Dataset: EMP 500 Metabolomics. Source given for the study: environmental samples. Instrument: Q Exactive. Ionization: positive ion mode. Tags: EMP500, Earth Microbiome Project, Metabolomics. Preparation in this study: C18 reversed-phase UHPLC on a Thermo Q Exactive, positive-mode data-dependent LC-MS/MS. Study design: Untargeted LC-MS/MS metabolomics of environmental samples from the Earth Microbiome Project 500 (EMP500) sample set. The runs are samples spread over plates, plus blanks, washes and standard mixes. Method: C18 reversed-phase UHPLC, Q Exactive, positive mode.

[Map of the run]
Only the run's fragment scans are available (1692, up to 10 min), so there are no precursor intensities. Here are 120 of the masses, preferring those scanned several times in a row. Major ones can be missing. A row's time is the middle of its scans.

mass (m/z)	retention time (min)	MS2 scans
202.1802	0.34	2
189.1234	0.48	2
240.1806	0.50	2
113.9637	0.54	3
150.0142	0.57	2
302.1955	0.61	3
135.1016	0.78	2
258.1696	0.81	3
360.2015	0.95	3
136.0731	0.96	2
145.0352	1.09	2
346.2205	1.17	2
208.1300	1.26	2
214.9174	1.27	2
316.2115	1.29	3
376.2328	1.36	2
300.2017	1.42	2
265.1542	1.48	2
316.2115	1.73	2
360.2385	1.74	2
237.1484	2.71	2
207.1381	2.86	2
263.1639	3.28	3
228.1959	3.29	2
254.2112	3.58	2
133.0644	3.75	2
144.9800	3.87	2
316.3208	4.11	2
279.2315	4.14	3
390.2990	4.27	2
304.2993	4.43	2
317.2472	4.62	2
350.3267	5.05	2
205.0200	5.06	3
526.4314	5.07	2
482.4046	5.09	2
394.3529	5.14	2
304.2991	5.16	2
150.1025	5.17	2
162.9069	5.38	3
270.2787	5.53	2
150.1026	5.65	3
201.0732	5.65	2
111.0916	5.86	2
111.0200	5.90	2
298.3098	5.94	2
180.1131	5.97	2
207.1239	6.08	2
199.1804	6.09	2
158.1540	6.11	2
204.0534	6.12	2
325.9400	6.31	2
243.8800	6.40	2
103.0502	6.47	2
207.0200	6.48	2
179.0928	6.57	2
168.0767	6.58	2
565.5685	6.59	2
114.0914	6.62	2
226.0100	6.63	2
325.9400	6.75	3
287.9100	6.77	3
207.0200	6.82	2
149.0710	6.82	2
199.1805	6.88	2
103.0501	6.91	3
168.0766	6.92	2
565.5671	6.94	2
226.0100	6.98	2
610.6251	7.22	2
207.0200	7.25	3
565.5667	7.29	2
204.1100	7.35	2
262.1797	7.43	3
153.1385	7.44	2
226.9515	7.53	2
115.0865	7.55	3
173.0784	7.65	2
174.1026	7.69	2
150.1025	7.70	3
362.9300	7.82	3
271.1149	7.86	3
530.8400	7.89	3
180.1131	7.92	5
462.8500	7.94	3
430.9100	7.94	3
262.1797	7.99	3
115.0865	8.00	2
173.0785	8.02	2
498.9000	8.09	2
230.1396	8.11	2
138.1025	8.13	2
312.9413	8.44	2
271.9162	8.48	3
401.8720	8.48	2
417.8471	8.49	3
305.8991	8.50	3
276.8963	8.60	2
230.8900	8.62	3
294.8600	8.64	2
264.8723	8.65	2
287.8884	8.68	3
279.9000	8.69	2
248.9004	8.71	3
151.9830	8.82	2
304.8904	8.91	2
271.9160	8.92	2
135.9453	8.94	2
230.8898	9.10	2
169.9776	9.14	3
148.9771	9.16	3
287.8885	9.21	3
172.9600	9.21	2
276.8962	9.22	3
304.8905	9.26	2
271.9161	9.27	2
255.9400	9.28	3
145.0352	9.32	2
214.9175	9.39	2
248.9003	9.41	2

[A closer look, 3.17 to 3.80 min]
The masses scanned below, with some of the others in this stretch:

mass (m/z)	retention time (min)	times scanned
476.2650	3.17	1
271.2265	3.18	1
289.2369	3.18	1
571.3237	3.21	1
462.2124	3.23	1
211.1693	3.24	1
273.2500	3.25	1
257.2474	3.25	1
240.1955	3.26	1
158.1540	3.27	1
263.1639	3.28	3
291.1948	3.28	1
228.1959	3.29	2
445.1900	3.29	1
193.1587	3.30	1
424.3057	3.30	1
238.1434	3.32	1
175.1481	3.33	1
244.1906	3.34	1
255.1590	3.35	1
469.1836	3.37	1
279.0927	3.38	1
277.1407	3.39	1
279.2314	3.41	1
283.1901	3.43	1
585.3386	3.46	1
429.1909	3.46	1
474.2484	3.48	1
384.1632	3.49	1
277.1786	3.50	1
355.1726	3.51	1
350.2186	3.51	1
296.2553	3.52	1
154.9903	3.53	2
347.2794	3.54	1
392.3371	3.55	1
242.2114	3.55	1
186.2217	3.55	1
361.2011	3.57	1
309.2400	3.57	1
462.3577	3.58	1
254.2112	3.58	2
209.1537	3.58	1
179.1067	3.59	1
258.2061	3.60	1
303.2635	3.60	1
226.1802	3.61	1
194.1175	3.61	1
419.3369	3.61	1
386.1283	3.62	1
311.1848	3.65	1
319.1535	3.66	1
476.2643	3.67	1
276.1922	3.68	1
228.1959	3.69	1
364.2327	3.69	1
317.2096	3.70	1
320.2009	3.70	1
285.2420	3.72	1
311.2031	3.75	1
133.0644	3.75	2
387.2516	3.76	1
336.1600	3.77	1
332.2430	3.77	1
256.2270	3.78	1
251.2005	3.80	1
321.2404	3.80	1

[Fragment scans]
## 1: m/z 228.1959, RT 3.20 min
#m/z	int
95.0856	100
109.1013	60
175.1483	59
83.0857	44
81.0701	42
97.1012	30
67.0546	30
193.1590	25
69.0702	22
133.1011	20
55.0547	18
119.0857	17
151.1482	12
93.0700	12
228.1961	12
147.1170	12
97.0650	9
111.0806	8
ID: The ion is C13H26NO2+. Likely class: Fatty Acyls.
Peak formulas, by exact mass:
- 228.1961 precursor
- 193.1590 C13H21O+ (loss of H2O + NH3)
- 175.1483 C13H19+ (loss of 2 H2O + NH3)
- 151.1482 C11H19+ (loss of C2H7NO2)
- 147.1170 C11H15+
- 133.1011 C10H13+
- 119.0857 C9H11+
- 111.0806 C7H11O+
- 109.1013 C8H13+
- 97.1012 C7H13+
- 97.0650 C6H9O+
- 95.0856 C7H11+
- 93.0700 C7H9+
- 83.0857 C6H11+
- 81.0701 C6H9+
- 69.0702 C5H9+
- 67.0546 C5H7+
- 55.0547 C4H7+

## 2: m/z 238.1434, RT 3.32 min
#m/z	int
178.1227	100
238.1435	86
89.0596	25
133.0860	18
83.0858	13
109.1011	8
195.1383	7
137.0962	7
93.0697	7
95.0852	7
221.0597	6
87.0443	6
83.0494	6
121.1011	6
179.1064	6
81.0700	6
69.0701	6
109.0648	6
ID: The ion is C13H20NO3+.
Peak formulas, by exact mass:
- 238.1435 precursor
- 195.1383 C12H19O2+ (loss of HNCO)
- 179.1064 C11H15O2+ (loss of C2H5NO)
- 178.1227 C11H16NO+ (loss of C2H4O2)
- 137.0962 C9H13O+
- 121.1011 C9H13+
- 109.1011 C8H13+
- 109.0648 C7H9O+
- 95.0852 C7H11+
- 93.0697 C7H9+
- 87.0443 C4H7O2+
- 83.0858 C6H11+
- 83.0494 C5H7O+
- 81.0700 C6H9+
- 69.0701 C5H9+

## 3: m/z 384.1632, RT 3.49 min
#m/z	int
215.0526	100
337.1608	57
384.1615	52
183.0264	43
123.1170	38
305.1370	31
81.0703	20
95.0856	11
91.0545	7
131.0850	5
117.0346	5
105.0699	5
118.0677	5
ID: C16H27NNaO8+; most likely C16H27NO8 as [M+Na]+. No structure assigned.
Peak formulas, by exact mass:
- 384.1615 precursor
- 305.1370 C15H22NaO5+ (loss of CH5NO3)
- 215.0526 C7H12NaO6+
- 183.0264 C6H8NaO5+
- 131.0850 C10H11+
- 123.1170 C9H15+
- 105.0699 C8H9+
- 95.0856 C7H11+
- 91.0545 C7H7+
- 81.0703 C6H9+

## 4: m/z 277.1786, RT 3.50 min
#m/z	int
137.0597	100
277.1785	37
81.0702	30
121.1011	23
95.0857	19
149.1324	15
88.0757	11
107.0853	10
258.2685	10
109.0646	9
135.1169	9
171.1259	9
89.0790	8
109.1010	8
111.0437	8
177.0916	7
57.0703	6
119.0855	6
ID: Tentative composition C17H25O3+. This scan alone may not settle the call.
Peak formulas, by exact mass:
- 277.1785 precursor
- 177.0916 C11H13O2+
- 149.1324 C11H17+
- 137.0597 C8H9O2+
- 135.1169 C10H15+
- 121.1011 C9H13+
- 119.0855 C9H11+
- 111.0437 C6H7O2+
- 109.1010 C8H13+
- 109.0646 C7H9O+
- 107.0853 C8H11+
- 95.0857 C7H11+
- 81.0702 C6H9+
- 57.0703 C4H9+

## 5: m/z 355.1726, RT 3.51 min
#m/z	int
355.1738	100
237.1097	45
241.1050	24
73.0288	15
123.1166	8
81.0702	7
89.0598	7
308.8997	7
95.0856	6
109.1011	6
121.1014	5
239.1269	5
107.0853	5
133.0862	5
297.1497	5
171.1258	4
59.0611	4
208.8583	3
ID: C16H28NaO7+; most likely C16H28O7 as [M+Na]+. No structure assigned.
Peak formulas, by exact mass:
- 355.1738 precursor
- 241.1050 C10H18NaO5+
- 237.1097 C11H18NaO4+
- 133.0862 C6H13O3+
- 123.1166 C9H15+
- 121.1014 C9H13+
- 109.1011 C8H13+
- 107.0853 C8H11+
- 95.0856 C7H11+
- 89.0598 C4H9O2+
- 81.0702 C6H9+
- 73.0288 C3H5O2+

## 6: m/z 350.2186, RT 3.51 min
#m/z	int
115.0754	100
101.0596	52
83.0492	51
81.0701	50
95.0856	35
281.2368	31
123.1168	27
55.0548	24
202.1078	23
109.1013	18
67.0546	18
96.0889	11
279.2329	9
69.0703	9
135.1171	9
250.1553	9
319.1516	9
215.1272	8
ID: Elutes with scan 5, and together they fit one molecule, C16H28O7, as [M+Na]+ there and [M+NH4]+ here. The ion is then C16H32NO7+.
Peak formulas, by exact mass:
- 215.1272 C11H19O4+
- 202.1078 C9H16NO4+
- 135.1171 C10H15+
- 123.1168 C9H15+
- 115.0754 C6H11O2+
- 109.1013 C8H13+
- 101.0596 C5H9O2+
- 95.0856 C7H11+
- 83.0492 C5H7O+
- 81.0701 C6H9+
- 69.0703 C5H9+
- 67.0546 C5H7+
- 55.0548 C4H7+

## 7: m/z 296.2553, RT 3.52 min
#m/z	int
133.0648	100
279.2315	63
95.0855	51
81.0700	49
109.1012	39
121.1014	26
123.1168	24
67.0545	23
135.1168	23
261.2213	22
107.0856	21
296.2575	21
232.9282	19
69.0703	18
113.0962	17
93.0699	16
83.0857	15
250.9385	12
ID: By mass alone: 95.0855 C7H11+, 93.0699 C7H9+, 83.0857 C6H11+, 81.0700 C6H9+, 69.0703 C5H9+, 67.0545 C5H7+.

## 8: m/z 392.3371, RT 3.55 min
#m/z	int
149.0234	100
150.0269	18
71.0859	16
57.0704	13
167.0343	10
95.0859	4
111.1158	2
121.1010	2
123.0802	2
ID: Tentative composition C21H46NO5+. Another ion of the same compound would help confirm this.

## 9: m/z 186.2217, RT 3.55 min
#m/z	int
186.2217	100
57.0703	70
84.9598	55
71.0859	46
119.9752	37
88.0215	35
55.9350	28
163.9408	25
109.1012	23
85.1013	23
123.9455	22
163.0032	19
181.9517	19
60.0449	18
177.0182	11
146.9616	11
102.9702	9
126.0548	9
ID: The ion is C12H28N+. Much of the strong signal is not assigned to this ion.

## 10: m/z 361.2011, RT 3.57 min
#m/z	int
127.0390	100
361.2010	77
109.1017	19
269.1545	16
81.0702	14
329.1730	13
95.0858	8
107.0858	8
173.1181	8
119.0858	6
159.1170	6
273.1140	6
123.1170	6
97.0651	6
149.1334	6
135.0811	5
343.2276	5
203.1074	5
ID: C21H29O5+; most likely C21H28O5 as [M+H]+. No structure assigned.
Peak formulas, by exact mass:
- 361.2010 precursor
- 269.1545 C18H21O2+ (loss of C3H8O3)
- 203.1074 C13H15O2+
- 173.1181 C9H17O3+
- 159.1170 C12H15+
- 149.1334 C11H17+
- 135.0811 C9H11O+
- 127.0390 C6H7O3+
- 123.1170 C9H15+
- 119.0858 C9H11+
- 109.1017 C8H13+
- 107.0858 C8H11+
- 97.0651 C6H9O+
- 95.0858 C7H11+
- 81.0702 C6H9+

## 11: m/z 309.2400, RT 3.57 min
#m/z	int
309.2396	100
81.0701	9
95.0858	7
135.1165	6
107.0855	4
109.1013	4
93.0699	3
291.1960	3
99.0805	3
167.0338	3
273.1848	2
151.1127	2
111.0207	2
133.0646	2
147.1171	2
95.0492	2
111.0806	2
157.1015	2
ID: By mass alone: 109.1013 C8H13+, 107.0855 C8H11+, 99.0805 C6H11O+, 95.0858 C7H11+, 95.0492 C6H7O+, 93.0699 C7H9+, 81.0701 C6H9+.

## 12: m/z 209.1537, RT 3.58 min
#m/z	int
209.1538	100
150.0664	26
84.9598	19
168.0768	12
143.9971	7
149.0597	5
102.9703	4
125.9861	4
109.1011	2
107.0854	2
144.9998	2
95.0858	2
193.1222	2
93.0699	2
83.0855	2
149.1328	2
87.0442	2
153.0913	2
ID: The ion is C13H21O2+. This scan alone may not settle the call.

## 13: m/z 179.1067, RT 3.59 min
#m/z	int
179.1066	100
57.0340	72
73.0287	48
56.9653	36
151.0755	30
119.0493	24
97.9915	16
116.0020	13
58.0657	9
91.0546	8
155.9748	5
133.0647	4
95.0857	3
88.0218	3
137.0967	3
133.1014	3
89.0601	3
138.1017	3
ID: C11H15O2+; most likely C11H14O2 as [M+H]+. No structure assigned.
Candidates for C11H14O2 [M+H]+, with the chance of each:
- 1-(4-ethoxyphenyl)propan-1-one, CCOc1ccc(C(=O)CC)cc1 (10%)
- other (90%)
Peak formulas, by exact mass:
- 179.1066 precursor
- 151.0755 C9H11O2+ (loss of C2H4)
- 133.0647 C9H9O+ (loss of C2H6O)
- 119.0493 C8H7O+ (loss of C3H8O)
- 95.0857 C7H11+ (loss of C4H4O2)
- 91.0546 C7H7+ (loss of C4H8O2)
- 73.0287 C3H5O2+
- 57.0340 C3H5O+

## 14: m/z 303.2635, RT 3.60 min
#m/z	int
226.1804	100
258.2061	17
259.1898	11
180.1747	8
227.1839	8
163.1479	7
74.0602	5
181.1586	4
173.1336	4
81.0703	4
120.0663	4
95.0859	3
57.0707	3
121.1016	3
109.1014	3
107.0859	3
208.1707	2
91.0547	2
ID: [M+NH4]+ of C16H31NO3; a weak lead is Gly-C14:0, CCCCCCCCCCCCCC(=O)NCC(=O)O or something close to it.
Candidates for C16H31NO3 [M+NH4]+, with the chance of each:
- Gly-C14:0, CCCCCCCCCCCCCC(=O)NCC(=O)O (9%)
- CC(C)NC(=O)CCCCCCCCCCCC(=O)O (in silico) (3%)
- other (88%)
Peak formulas, by exact mass:
- 258.2061 C14H28NO3+ (loss of C2H7N)
- 226.1804 C13H24NO2+
- 163.1479 C12H19+
- 81.0703 C6H9+
- 74.0602 C3H8NO+

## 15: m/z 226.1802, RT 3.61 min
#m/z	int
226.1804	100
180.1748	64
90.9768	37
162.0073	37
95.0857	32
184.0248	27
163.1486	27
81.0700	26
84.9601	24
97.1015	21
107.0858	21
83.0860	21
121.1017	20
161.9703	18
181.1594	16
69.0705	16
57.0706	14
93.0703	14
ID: Tentative composition C13H24NO2+.
Peak formulas, by exact mass:
- 226.1804 precursor
- 181.1594 C12H21O+ (loss of CH3NO)
- 180.1748 C12H22N+ (loss of CH2O2)
- 163.1486 C12H19+ (loss of CH5NO2)
- 121.1017 C9H13+
- 107.0858 C8H11+
- 97.1015 C7H13+
- 95.0857 C7H11+
- 93.0703 C7H9+
- 83.0860 C6H11+
- 81.0700 C6H9+
- 69.0705 C5H9+
- 57.0706 C4H9+

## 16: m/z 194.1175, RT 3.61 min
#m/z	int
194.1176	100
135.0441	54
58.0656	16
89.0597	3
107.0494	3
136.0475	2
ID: C11H16NO2+; most likely C11H16NO2 as [M]+. No structure assigned.
Candidates for C11H16NO2 [M]+, with the chance of each:
- (4-carboxyphenyl)methyl-trimethylazanium, C[N+](C)(C)Cc1ccc(C(=O)O)cc1 (57%)
- (3-carboxyphenyl)methyl-trimethylazanium, C[N+](C)(C)Cc1cccc(C(=O)O)c1 (6%)
- other (37%)
Peak formulas, by exact mass:
- 194.1176 precursor
- 135.0441 C8H7O2+ (loss of C3H9N)
- 107.0494 C7H7O+ (loss of C4H9NO)
- 58.0656 C3H8N+

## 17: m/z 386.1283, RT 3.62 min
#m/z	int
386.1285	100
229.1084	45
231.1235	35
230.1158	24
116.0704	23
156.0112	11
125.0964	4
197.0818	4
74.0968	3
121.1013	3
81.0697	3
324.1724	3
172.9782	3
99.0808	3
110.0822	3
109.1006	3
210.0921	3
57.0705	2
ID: C18H20N5O3S+; most likely C18H19N5O3S as [M+H]+. No structure assigned.
Candidates for C18H19N5O3S [M+H]+, with the chance of each:
- Nc1ccc(S(=O)(=O)Nc2nc3ccccc3nc2N2CCOCC2)cc1 (26%)
- other (74%)
Peak formulas, by exact mass:
- 386.1285 precursor
- 231.1235 C12H15N4O+
- 230.1158 C12H14N4O+•
- 229.1084 C12H13N4O+
- 210.0921 C14H12NO+
- 197.0818 C11H9N4+
- 156.0112 C6H6NO2S+
- 125.0964 C8H13O+
- 121.1013 C9H13+
- 116.0704 C5H10NO2+
- 109.1006 C8H13+
- 99.0808 C6H11O+
- 81.0697 C6H9+
- 74.0968 C4H12N+
- 57.0705 C4H9+

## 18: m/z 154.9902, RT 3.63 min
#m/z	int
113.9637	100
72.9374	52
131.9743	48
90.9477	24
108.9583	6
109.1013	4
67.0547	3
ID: Reads as inorganic or metal-containing ion.

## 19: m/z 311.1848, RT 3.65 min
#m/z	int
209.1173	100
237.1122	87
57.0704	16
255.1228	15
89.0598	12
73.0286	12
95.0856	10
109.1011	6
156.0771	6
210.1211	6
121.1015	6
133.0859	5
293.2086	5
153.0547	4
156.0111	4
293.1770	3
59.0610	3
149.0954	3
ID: C17H27O5+; most likely C17H26O5 as [M+H]+. No structure assigned. This scan alone may not settle the call.
Peak formulas, by exact mass:
- 255.1228 C13H19O5+ (loss of C4H8)
- 237.1122 C13H17O4+ (loss of C4H10O)
- 209.1173 C12H17O3+
- 153.0547 C8H9O3+
- 121.1015 C9H13+
- 109.1011 C8H13+
- 95.0856 C7H11+
- 73.0286 C3H5O2+
- 57.0704 C4H9+

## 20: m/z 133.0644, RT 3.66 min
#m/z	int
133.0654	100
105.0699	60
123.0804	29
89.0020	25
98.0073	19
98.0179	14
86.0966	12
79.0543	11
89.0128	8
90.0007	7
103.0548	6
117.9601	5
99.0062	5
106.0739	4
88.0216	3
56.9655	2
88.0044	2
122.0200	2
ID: Mass differences fit CO to 105.0699. By mass alone: 105.0699 C8H9+, 103.0548 C8H7+, 86.0966 C5H12N+, 79.0543 C6H7+. Possible markers: 86.0966 (leucine or isoleucine immonium).

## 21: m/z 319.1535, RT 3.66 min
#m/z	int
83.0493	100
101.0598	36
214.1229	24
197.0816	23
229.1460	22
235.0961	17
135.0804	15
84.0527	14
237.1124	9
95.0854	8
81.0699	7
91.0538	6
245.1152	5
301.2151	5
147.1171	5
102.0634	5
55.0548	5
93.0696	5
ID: Tentative composition C18H23O5+.
Peak formulas, by exact mass:
- 237.1124 C13H17O4+ (loss of C5H6O)
- 235.0961 C13H15O4+ (loss of C5H8O)
- 197.0816 C10H13O4+
- 147.1171 C11H15+
- 135.0804 C9H11O+
- 101.0598 C5H9O2+
- 95.0854 C7H11+
- 93.0696 C7H9+
- 91.0538 C7H7+
- 83.0493 C5H7O+
- 81.0699 C6H9+
- 55.0548 C4H7+

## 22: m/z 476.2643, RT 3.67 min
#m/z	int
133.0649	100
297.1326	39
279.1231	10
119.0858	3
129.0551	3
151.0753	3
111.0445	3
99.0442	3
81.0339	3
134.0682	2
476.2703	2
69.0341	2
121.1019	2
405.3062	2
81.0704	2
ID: Tentative composition C26H38NO7+.
Peak formulas, by exact mass:
- 297.1326 C15H21O6+
- 279.1231 C15H19O5+
- 133.0649 C9H9O+

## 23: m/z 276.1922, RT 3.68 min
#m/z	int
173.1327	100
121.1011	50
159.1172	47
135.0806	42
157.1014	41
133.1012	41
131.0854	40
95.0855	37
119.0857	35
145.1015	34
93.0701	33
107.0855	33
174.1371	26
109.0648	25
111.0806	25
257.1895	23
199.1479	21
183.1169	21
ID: By mass alone: 121.1011 C9H13+, 111.0806 C7H11O+, 109.0648 C7H9O+, 107.0855 C8H11+, 95.0855 C7H11+, 93.0701 C7H9+.

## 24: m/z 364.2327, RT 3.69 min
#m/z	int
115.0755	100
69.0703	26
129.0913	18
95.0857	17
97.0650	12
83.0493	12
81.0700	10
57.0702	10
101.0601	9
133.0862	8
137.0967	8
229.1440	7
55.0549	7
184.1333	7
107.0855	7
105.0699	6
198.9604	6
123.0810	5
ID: C17H34NO7+; most likely C17H30O7 as [M+NH4]+. No structure assigned. This scan alone may not settle the call.
Peak formulas, by exact mass:
- 229.1440 C12H21O4+
- 184.1333 C10H18NO2+
- 137.0967 C9H13O+
- 133.0862 C6H13O3+
- 129.0913 C7H13O2+
- 123.0810 C8H11O+
- 115.0755 C6H11O2+
- 107.0855 C8H11+
- 105.0699 C8H9+
- 101.0601 C5H9O2+
- 97.0650 C6H9O+
- 95.0857 C7H11+
- 83.0493 C5H7O+
- 81.0700 C6H9+
- 69.0703 C5H9+
- 57.0702 C4H9+
- 55.0549 C4H7+

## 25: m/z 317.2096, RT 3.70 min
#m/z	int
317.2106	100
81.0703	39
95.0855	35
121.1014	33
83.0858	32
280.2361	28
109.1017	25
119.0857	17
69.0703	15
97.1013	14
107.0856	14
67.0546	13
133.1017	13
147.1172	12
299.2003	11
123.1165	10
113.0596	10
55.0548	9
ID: Tentative composition C20H29O3+.
Peak formulas, by exact mass:
- 317.2106 precursor
- 299.2003 C20H27O2+ (loss of H2O)
- 147.1172 C11H15+
- 133.1017 C10H13+
- 123.1165 C9H15+
- 121.1014 C9H13+
- 119.0857 C9H11+
- 113.0596 C6H9O2+
- 109.1017 C8H13+
- 107.0856 C8H11+
- 97.1013 C7H13+
- 95.0855 C7H11+
- 83.0858 C6H11+
- 81.0703 C6H9+
- 69.0703 C5H9+
- 67.0546 C5H7+
- 55.0548 C4H7+

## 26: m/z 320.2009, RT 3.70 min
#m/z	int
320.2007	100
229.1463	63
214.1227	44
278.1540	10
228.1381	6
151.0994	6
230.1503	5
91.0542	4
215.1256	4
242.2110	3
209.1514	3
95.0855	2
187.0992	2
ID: C22H26NO+; most likely C22H25NO as [M+H]+. No structure assigned.
Peak formulas, by exact mass:
- 320.2007 precursor
- 278.1540 C19H20NO+ (loss of C3H6)
- 229.1463 C15H19NO+•
- 228.1381 C15H18NO+ (loss of C7H8)
- 214.1227 C14H16NO+
- 91.0542 C7H7+

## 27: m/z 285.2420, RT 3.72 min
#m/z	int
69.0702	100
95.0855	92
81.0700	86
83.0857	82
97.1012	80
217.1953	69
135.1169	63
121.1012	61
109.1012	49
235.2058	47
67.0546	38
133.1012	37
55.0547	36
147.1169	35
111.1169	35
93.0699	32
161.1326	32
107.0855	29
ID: The ion is C17H33O3+. Likely class: Fatty Acyls.
Peak formulas, by exact mass:
- 235.2058 C16H27O+
- 217.1953 C16H25+
- 147.1169 C11H15+
- 135.1169 C10H15+
- 133.1012 C10H13+
- 121.1012 C9H13+
- 111.1169 C8H15+
- 109.1012 C8H13+
- 107.0855 C8H11+
- 97.1012 C7H13+
- 95.0855 C7H11+
- 93.0699 C7H9+
- 83.0857 C6H11+
- 81.0700 C6H9+
- 69.0702 C5H9+
- 67.0546 C5H7+
- 55.0547 C4H7+

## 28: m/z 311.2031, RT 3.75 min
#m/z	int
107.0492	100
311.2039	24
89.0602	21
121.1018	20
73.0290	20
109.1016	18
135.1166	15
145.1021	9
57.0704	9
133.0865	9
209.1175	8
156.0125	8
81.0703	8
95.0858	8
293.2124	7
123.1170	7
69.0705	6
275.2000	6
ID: By mass alone: 135.1166 C10H15+, 123.1170 C9H15+, 121.1018 C9H13+, 109.1016 C8H13+, 107.0492 C7H7O+, 95.0858 C7H11+, 89.0602 C4H9O2+, 81.0703 C6H9+, 73.0290 C3H5O2+, 69.0705 C5H9+, 57.0704 C4H9+. Possible markers: 89.0602 (polyethylene glycol unit).

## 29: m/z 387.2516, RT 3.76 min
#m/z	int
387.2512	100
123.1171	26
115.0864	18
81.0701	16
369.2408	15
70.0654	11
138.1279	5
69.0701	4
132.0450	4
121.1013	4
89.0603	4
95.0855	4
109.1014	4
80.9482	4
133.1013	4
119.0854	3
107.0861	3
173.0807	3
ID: Mass differences fit H2O to 369.2408. By mass alone: 138.1279 C9H16N+, 133.1013 C10H13+, 123.1171 C9H15+, 121.1013 C9H13+, 119.0854 C9H11+, 115.0864 C5H11N2O+, 109.1014 C8H13+, 107.0861 C8H11+, 95.0855 C7H11+, 89.0603 C4H9O2+, 81.0701 C6H9+, 70.0654 C4H8N+, 69.0701 C5H9+. Possible markers: 89.0603 (polyethylene glycol unit), 70.0654 (proline immonium).

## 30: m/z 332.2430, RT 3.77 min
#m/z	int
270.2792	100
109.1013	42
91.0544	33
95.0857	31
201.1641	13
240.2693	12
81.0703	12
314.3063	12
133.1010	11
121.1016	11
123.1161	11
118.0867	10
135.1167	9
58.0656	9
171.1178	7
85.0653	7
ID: C17H34NO5+; most likely C17H30O5 as [M+NH4]+. No structure assigned. This scan alone may not settle the call.
Peak formulas, by exact mass:
- 201.1641 C15H21+
- 171.1178 C13H15+
- 135.1167 C10H15+
- 133.1010 C10H13+
- 123.1161 C9H15+
- 121.1016 C9H13+
- 109.1013 C8H13+
- 95.0857 C7H11+
- 91.0544 C7H7+
- 85.0653 C5H9O+
- 81.0703 C6H9+

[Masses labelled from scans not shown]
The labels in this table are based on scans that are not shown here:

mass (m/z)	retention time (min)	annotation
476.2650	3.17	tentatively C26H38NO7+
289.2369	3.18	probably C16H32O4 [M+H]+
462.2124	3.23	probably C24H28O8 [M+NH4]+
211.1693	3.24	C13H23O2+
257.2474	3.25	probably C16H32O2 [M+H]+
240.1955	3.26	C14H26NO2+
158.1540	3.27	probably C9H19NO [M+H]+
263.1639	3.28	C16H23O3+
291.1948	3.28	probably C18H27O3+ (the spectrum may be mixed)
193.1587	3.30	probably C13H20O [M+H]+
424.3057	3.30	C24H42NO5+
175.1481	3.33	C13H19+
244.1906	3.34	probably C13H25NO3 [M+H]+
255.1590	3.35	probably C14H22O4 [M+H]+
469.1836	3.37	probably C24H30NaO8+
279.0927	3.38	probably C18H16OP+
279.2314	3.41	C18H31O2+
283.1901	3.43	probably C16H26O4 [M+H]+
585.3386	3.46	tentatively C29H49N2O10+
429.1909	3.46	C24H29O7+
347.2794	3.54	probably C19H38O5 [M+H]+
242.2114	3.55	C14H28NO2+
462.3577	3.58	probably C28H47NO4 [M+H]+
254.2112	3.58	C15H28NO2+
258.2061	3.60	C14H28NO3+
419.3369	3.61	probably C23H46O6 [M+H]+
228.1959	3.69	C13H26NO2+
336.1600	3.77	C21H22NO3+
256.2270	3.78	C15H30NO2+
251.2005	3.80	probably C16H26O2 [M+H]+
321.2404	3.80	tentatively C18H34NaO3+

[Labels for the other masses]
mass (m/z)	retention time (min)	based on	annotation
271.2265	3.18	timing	probably [M+H-H2O]+ of the molecule that gives 289.2369 (C16H32O4)
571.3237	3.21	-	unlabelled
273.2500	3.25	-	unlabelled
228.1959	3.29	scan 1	C13H26NO2+
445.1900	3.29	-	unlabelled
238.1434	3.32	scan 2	C13H20NO3+
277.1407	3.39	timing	probably [M+Na]+ of the molecule that gives 255.1590 (C14H22O4)
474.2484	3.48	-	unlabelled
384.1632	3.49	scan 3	probably C16H27NO8 [M+Na]+
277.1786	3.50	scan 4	tentatively C17H25O3+
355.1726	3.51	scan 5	probably C16H28O7 [M+Na]+
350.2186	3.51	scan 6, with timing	probably [M+NH4]+ of the molecule that gives 355.1726 (C16H28O7)
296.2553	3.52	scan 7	unlabelled
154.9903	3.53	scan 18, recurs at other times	probably an inorganic or metal-containing ion (perhaps background, or a peak's tail)
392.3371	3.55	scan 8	tentatively C21H46NO5+
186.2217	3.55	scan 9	probably C12H28N+ (the spectrum may be mixed)
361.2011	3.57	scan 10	probably C21H28O5 [M+H]+
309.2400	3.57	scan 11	unlabelled
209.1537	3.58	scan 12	probably C13H21O2+
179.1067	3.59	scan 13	probably C11H14O2 [M+H]+
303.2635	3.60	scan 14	tentatively Gly-C14:0 or an isomer, C16H31NO3 [M+NH4]+
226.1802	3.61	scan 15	tentatively C13H24NO2+
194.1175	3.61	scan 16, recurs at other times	probably C11H16NO2 [M]+ (perhaps background, or a peak's tail)
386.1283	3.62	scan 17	probably C18H19N5O3S [M+H]+
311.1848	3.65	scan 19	probably C17H26O5 [M+H]+
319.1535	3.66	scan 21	tentatively C18H23O5+
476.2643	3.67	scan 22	tentatively C26H38NO7+
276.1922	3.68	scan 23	unlabelled
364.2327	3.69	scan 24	probably C17H30O7 [M+NH4]+
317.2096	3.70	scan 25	tentatively C20H29O3+
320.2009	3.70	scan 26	probably C22H25NO [M+H]+
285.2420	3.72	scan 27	C17H33O3+
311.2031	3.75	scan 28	unlabelled
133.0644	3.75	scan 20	unlabelled
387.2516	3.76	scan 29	unlabelled
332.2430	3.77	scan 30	probably C17H30O5 [M+NH4]+

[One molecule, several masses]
- At 3.18 min, 2 masses probably come from one molecule, C16H32O4: 289.2369 [M+H]+ and 271.2265 [M+H-H2O]+.
- At 3.35 min, 2 masses probably come from one molecule, C14H22O4: 255.1590 [M+H]+ and 277.1407 [M+Na]+.
- At 3.51 min, 2 masses probably come from one molecule, C16H28O7: 355.1726 [M+Na]+ and 350.2186 [M+NH4]+.